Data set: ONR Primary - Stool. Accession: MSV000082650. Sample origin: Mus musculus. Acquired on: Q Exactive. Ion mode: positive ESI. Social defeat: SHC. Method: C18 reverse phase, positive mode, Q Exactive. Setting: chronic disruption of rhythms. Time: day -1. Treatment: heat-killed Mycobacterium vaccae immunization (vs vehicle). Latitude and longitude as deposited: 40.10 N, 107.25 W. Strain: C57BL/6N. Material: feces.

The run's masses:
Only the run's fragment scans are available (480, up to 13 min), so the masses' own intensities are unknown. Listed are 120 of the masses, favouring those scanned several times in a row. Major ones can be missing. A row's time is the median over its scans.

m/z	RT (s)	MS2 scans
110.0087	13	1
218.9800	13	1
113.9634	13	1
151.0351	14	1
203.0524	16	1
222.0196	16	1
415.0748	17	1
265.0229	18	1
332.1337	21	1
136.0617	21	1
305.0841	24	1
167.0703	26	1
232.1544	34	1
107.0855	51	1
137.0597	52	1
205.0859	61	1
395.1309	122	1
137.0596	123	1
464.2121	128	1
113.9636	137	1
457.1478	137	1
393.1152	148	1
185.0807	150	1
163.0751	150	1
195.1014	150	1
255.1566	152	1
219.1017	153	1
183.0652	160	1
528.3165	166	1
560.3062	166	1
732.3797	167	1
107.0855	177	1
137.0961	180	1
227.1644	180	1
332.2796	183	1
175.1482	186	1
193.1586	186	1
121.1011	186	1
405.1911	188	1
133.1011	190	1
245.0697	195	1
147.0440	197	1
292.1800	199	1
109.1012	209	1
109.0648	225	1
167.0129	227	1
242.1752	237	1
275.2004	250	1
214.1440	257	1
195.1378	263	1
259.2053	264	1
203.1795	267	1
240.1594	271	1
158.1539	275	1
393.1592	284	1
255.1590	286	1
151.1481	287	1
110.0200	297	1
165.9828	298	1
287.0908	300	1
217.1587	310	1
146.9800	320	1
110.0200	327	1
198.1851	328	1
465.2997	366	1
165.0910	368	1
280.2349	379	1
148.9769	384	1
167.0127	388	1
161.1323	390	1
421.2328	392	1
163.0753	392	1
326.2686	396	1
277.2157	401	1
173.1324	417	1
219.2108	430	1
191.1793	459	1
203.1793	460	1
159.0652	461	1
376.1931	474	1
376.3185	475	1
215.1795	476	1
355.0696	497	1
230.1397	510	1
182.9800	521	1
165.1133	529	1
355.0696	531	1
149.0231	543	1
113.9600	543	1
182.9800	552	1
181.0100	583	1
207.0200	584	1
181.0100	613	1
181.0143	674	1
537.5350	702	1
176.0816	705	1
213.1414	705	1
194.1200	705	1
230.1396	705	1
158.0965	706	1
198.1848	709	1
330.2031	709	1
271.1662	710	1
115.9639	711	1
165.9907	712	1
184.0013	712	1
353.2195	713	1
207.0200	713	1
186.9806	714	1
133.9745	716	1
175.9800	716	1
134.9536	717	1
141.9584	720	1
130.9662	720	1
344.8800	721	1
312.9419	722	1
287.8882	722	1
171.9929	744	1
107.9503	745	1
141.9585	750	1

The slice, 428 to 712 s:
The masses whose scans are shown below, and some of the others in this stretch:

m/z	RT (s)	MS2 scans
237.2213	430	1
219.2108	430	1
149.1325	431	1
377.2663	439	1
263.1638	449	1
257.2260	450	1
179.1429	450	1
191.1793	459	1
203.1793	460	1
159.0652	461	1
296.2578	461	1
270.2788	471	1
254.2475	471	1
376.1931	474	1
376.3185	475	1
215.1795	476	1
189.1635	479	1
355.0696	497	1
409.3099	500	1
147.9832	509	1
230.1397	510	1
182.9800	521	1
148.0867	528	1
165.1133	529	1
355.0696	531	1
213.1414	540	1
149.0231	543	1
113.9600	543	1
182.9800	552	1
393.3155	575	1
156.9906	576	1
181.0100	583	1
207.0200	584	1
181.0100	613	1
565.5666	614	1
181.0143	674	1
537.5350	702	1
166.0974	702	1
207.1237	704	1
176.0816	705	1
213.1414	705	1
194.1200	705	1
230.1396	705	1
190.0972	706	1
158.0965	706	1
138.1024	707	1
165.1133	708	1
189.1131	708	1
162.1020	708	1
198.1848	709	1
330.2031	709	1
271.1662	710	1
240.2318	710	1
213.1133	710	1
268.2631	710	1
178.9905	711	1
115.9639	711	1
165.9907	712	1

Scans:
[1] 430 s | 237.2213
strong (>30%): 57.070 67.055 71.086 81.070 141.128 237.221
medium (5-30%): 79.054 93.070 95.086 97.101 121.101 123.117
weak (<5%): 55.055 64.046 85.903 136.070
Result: Composition C16H29O+; not identified further. Estimated probability 1.00.
Assigned peaks:
- 55.055: C4H7+
- 57.070: C4H9+
- 67.055: C5H7+
- 71.086: C5H11+
- 79.054: C6H7+
- 81.070: C6H9+
- 93.070: C7H9+
- 95.086: C7H11+
- 97.101: C7H13+
- 121.101: C9H13+
- 123.117: C9H15+
- 141.128: C9H17O+
- 237.221: precursor

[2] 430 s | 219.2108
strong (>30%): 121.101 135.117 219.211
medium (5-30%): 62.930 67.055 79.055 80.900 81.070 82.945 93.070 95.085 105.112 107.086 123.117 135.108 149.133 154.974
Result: Composition C16H27+; not identified further. Estimated probability 1.00.
Assigned peaks:
- 67.055: C5H7+
- 79.055: C6H7+
- 81.070: C6H9+
- 93.070: C7H9+
- 95.085: C7H11+
- 107.086: C8H11+
- 121.101: C9H13+
- 123.117: C9H15+
- 135.117: C10H15+
- 149.133: C11H17+
- 219.211: precursor

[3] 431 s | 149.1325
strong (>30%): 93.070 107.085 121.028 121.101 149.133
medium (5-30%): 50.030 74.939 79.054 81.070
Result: Composition C11H17+; not identified further. Estimated probability 1.00.
Assigned peaks:
- 79.054: C6H7+
- 81.070: C6H9+
- 93.070: C7H9+
- 107.085: C8H11+
- 121.101: C9H13+
- 149.133: precursor

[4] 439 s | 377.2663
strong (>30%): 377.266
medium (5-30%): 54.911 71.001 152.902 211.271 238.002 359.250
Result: Best ion formula, uncertain: C21H38NaO4+. Another ion of the same compound would help confirm this.

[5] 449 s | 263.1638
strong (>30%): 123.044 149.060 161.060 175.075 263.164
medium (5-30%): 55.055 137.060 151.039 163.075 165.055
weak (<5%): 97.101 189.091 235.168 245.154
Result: Composition C16H23O3+; not identified further. Estimated probability 1.00.
Assigned peaks:
- 55.055: C4H7+
- 97.101: C7H13+
- 123.044: C7H7O2+
- 137.060: C8H9O2+
- 149.060: C9H9O2+
- 151.039: C8H7O3+
- 161.060: C10H9O2+
- 163.075: C10H11O2+
- 165.055: C9H9O3+
- 175.075: C11H11O2+
- 189.091: C12H13O2+
- 263.164: precursor

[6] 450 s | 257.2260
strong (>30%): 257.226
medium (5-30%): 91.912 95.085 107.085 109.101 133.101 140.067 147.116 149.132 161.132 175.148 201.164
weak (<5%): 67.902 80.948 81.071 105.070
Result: Composition C19H29+; not identified further. Estimated probability 1.00.
Candidates, with the chance of each:
- Androstane-3,17-diol, CC12CCC3C(CCC4CC(O)CCC43C)C1CCC2O as [M+H-2H2O]+: 0.12
- CC12CCCC1C1CC=C3CC(O)CCC3(C)C1CC2 as [M+H-H2O]+: 0.09
- CC12CCCC=C1CCC1C2CCC2(C)C(O)CCC12 as [M+H-H2O]+: 0.09
- other: 0.70
Assigned peaks:
- 81.071: C6H9+
- 95.085: C7H11+
- 105.070: C8H9+
- 107.085: C8H11+
- 109.101: C8H13+
- 133.101: C10H13+
- 147.116: C11H15+
- 149.132: C11H17+
- 161.132: C12H17+
- 175.148: C13H19+
- 201.164: C15H21+
- 257.226: precursor

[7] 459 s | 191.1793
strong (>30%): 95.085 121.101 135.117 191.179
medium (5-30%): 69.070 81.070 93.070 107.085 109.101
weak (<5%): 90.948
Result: Composition C14H23+; not identified further. Estimated probability 1.00.
Assigned peaks:
- 69.070: C5H9+
- 81.070: C6H9+
- 93.070: C7H9+
- 95.085: C7H11+
- 107.085: C8H11+
- 109.101: C8H13+
- 121.101: C9H13+
- 135.117: C10H15+
- 191.179: precursor

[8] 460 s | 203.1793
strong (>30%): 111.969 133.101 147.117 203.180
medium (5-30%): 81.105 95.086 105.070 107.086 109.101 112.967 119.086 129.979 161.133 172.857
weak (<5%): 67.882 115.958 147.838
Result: Composition C15H23+; not identified further. Estimated probability 1.00.
Assigned peaks:
- 95.086: C7H11+
- 105.070: C8H9+
- 107.086: C8H11+
- 109.101: C8H13+
- 119.086: C9H11+
- 133.101: C10H13+
- 147.117: C11H15+
- 161.133: C12H17+
- 203.180: precursor

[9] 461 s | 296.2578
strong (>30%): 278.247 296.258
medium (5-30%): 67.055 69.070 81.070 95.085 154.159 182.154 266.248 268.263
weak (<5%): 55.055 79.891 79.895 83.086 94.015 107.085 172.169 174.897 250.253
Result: Composition C18H34NO2+; not identified further. Estimated probability 0.97.
Assigned peaks:
- 55.055: C4H7+
- 67.055: C5H7+
- 69.070: C5H9+
- 81.070: C6H9+
- 83.086: C6H11+
- 95.085: C7H11+
- 107.085: C8H11+
- 154.159: C10H20N+
- 172.169: C10H22NO+
- 182.154: C11H20NO+
- 250.253: C17H32N+
- 266.248: C17H32NO+
- 268.263: C17H34NO+
- 278.247: C18H32NO+
- 296.258: precursor

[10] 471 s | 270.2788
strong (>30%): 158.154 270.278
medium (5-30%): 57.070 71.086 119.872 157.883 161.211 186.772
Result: C17H36NO+; most likely C17H35NO as [M+H]+. No structure assigned. Estimated probability 0.95.
Candidates for C17H35NO [M+H]+, with the chance of each:
- N,N-bis(2-ethylhexyl)formamide, CCCCC(CC)CN(C=O)CC(CC)CCCC: 0.28
- N,N-dioctylformamide, CCCCCCCCN(C=O)CCCCCCCC: 0.06
- N-octylnonanamide, CCCCCCCCNC(=O)CCCCCCCC: 0.04
- other: 0.62
Assigned peaks:
- 57.070: C4H9+
- 71.086: C5H11+
- 158.154: C9H20NO+
- 270.278: precursor

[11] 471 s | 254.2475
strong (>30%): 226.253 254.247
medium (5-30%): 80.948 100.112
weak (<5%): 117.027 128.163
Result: C16H32NO+; most likely C16H31NO as [M+H]+. No structure assigned. Estimated probability 0.75.
Assigned peaks:
- 100.112: C6H14N+
- 226.253: C15H32N+
- 254.247: precursor

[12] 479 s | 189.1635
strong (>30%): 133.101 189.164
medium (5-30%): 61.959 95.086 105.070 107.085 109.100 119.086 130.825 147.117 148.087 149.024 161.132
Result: Composition C14H21+; not identified further. Estimated probability 1.00.
Assigned peaks:
- 95.086: C7H11+
- 105.070: C8H9+
- 107.085: C8H11+
- 119.086: C9H11+
- 133.101: C10H13+
- 147.117: C11H15+
- 161.132: C12H17+
- 189.164: precursor

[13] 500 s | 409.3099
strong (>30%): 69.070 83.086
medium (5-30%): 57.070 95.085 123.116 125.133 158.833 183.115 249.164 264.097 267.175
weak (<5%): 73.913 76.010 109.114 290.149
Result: Composition C28H41O2+; not identified further. Estimated probability 0.97.
Assigned peaks:
- 57.070: C4H9+
- 69.070: C5H9+
- 83.086: C6H11+
- 95.085: C7H11+
- 123.116: C9H15+
- 125.133: C9H17+
- 249.164: C19H21+
- 267.175: C19H23O+

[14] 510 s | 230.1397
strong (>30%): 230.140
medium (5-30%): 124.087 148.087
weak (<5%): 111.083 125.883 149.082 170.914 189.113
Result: Composition C12H16N5+; not identified further. Estimated probability 1.00. Likely class: Diazines.
Assigned peaks:
- 124.087: C6H10N3+
- 148.087: C8H10N3+
- 149.082: C7H9N4+
- 189.113: C10H13N4+
- 230.140: precursor

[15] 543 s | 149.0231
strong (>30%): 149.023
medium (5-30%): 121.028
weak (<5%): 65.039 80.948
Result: Composition C8H5O3+; not identified further. Estimated probability 0.99.
Assigned peaks:
- 65.039: C5H5+
- 121.028: C7H5O2+
- 149.023: precursor

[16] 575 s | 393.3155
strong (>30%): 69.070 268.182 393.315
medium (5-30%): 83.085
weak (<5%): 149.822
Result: Best ion formula, uncertain: C28H41O+. Estimated probability 0.63. Likely class: Steroids and steroid derivatives.
Candidates for C28H40O [M+H]+, with the chance of each:
- CC(C)C(C)C=CC(C)C1CC=C2C3=C(CCC21C)C1(C)CCC(=O)C=C1CC3 (in silico): 0.16
- other: 0.84
Assigned peaks:
- 69.070: C5H9+
- 83.085: C6H11+
- 268.182: C19H24O+•
- 393.315: precursor

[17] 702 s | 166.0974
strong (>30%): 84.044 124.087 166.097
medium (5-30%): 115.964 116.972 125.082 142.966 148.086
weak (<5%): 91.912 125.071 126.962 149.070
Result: Composition C8H12N3O+; not identified further. Estimated probability 1.00.
Assigned peaks:
- 84.044: C4H6NO+
- 124.087: C6H10N3+
- 125.071: C6H9N2O+
- 148.086: C8H10N3+
- 149.070: C8H9N2O+
- 166.097: precursor

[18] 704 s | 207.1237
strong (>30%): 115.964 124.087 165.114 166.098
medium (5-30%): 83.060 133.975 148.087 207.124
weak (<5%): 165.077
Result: Composition C10H15N4O+; not identified further. Estimated probability 0.95.
Assigned peaks:
- 83.060: C4H7N2+
- 124.087: C6H10N3+
- 148.087: C8H10N3+
- 165.077: C7H9N4O+
- 165.114: C8H13N4+
- 166.098: C8H12N3O+
- 207.124: precursor

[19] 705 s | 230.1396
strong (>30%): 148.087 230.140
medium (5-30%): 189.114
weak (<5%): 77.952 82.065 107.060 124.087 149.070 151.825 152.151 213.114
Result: C12H16N5+; most likely C12H15N5 as [M+H]+. No structure assigned. Estimated probability 0.91. Likely class: Diazines.
Candidates for C12H15N5 [M+H]+, with the chance of each:
- Cc1cc(Nc2nc(C)cc(C)n2)nc(C)n1 (in silico): 0.06
- Cc1cc(C)nc(Nc2nc(C)cc(C)n2)n1: 0.05
- Cc1cc(Nc2cc(C)nc(C)n2)nc(C)n1: 0.04
- other: 0.85
Assigned peaks:
- 82.065: C5H8N+
- 107.060: C6H7N2+
- 124.087: C6H10N3+
- 148.087: C8H10N3+
- 189.114: C10H13N4+
- 213.114: C12H13N4+
- 230.140: precursor

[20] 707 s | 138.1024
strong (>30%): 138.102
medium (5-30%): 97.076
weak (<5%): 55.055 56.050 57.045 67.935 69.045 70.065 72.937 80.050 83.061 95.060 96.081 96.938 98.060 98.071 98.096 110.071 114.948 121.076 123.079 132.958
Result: Composition C7H12N3+; not identified further. Estimated probability 1.00.
Assigned peaks:
- 55.055: C4H7+
- 56.050: C3H6N+
- 57.045: C2H5N2+
- 69.045: C3H5N2+
- 70.065: C4H8N+
- 80.050: C5H6N+
- 83.061: C4H7N2+
- 95.060: C5H7N2+
- 96.081: C6H10N+
- 97.076: C5H9N2+
- 98.071: C4H8N3+
- 98.096: C6H12N+
- 110.071: C5H8N3+
- 121.076: C7H9N2+
- 138.102: precursor

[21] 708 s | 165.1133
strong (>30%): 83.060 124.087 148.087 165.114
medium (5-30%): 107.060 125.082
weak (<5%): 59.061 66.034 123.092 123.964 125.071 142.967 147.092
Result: Composition C8H13N4+; not identified further. Estimated probability 1.00.
Assigned peaks:
- 66.034: C4H4N+
- 83.060: C4H7N2+
- 107.060: C6H7N2+
- 123.092: C7H11N2+
- 124.087: C6H10N3+
- 125.082: C5H9N4+
- 148.087: C8H10N3+
- 165.114: precursor

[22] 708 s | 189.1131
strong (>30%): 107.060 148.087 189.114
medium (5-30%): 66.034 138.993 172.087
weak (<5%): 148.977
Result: Composition C10H13N4+; not identified further. Possibly formed in the source. Estimated probability 0.99.
Assigned peaks:
- 66.034: C4H4N+
- 107.060: C6H7N2+
- 148.087: C8H10N3+
- 172.087: C10H10N3+
- 189.114: precursor

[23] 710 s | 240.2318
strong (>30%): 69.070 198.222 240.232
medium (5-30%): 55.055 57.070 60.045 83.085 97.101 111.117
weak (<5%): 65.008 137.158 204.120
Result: Composition C15H30NO+; not identified further. Estimated probability 1.00.
Assigned peaks:
- 55.055: C4H7+
- 57.070: C4H9+
- 60.045: C2H6NO+
- 69.070: C5H9+
- 83.085: C6H11+
- 97.101: C7H13+
- 111.117: C8H15+
- 198.222: C13H28N+
- 240.232: precursor

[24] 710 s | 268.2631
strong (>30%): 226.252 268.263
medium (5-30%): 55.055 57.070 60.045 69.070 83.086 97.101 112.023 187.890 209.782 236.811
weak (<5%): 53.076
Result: Composition C17H34NO+; not identified further. Estimated probability 1.00.
Assigned peaks:
- 55.055: C4H7+
- 57.070: C4H9+
- 60.045: C2H6NO+
- 69.070: C5H9+
- 83.086: C6H11+
- 97.101: C7H13+
- 226.252: C15H32N+
- 268.263: precursor

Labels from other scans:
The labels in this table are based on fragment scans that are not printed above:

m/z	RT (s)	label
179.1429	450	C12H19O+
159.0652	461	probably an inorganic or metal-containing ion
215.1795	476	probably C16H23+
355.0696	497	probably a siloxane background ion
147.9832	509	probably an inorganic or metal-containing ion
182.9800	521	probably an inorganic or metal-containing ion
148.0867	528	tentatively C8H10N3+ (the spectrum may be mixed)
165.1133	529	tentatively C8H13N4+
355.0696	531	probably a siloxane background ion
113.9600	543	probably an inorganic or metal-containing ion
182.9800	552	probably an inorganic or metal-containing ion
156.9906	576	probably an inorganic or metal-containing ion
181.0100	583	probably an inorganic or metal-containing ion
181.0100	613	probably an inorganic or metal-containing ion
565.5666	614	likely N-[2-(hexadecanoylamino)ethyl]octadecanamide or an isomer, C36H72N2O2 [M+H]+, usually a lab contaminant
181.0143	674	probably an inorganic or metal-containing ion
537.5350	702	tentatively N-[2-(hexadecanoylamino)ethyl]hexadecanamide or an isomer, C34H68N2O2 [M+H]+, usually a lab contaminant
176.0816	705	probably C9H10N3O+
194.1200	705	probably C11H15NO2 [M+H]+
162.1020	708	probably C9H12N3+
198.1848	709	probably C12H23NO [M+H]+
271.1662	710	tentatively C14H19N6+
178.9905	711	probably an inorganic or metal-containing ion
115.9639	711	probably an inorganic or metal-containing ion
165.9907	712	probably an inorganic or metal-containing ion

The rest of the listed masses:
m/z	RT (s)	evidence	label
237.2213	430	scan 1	C16H29O+
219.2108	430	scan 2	C16H27+
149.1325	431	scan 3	C11H17+
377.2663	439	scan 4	tentatively C21H38NaO4+
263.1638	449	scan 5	C16H23O3+
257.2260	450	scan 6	C19H29+
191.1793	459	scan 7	C14H23+
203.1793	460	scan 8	C15H23+
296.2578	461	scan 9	C18H34NO2+
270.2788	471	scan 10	probably C17H35NO [M+H]+
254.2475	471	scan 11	probably C16H31NO [M+H]+
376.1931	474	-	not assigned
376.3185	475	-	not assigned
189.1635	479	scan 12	C14H21+
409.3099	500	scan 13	C28H41O2+
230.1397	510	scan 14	C12H16N5+
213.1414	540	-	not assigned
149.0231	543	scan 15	C8H5O3+
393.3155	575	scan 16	tentatively C28H41O+
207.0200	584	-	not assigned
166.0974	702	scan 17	C8H12N3O+
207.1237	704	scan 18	C10H15N4O+
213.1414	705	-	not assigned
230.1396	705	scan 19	probably C12H15N5 [M+H]+
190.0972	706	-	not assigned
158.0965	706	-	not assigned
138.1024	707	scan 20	C7H12N3+
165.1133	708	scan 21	C8H13N4+
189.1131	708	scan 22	C10H13N4+
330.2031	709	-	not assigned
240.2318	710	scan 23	C15H30NO+
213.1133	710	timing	probably [M+H-NH3]+ of the molecule that gives 230.1396 (C12H15N5)
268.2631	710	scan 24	C17H34NO+

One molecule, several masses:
- At 705 s, 2 masses probably come from one molecule, C12H15N5: 230.1396 [M+H]+ and 213.1133 [M+H-NH3]+.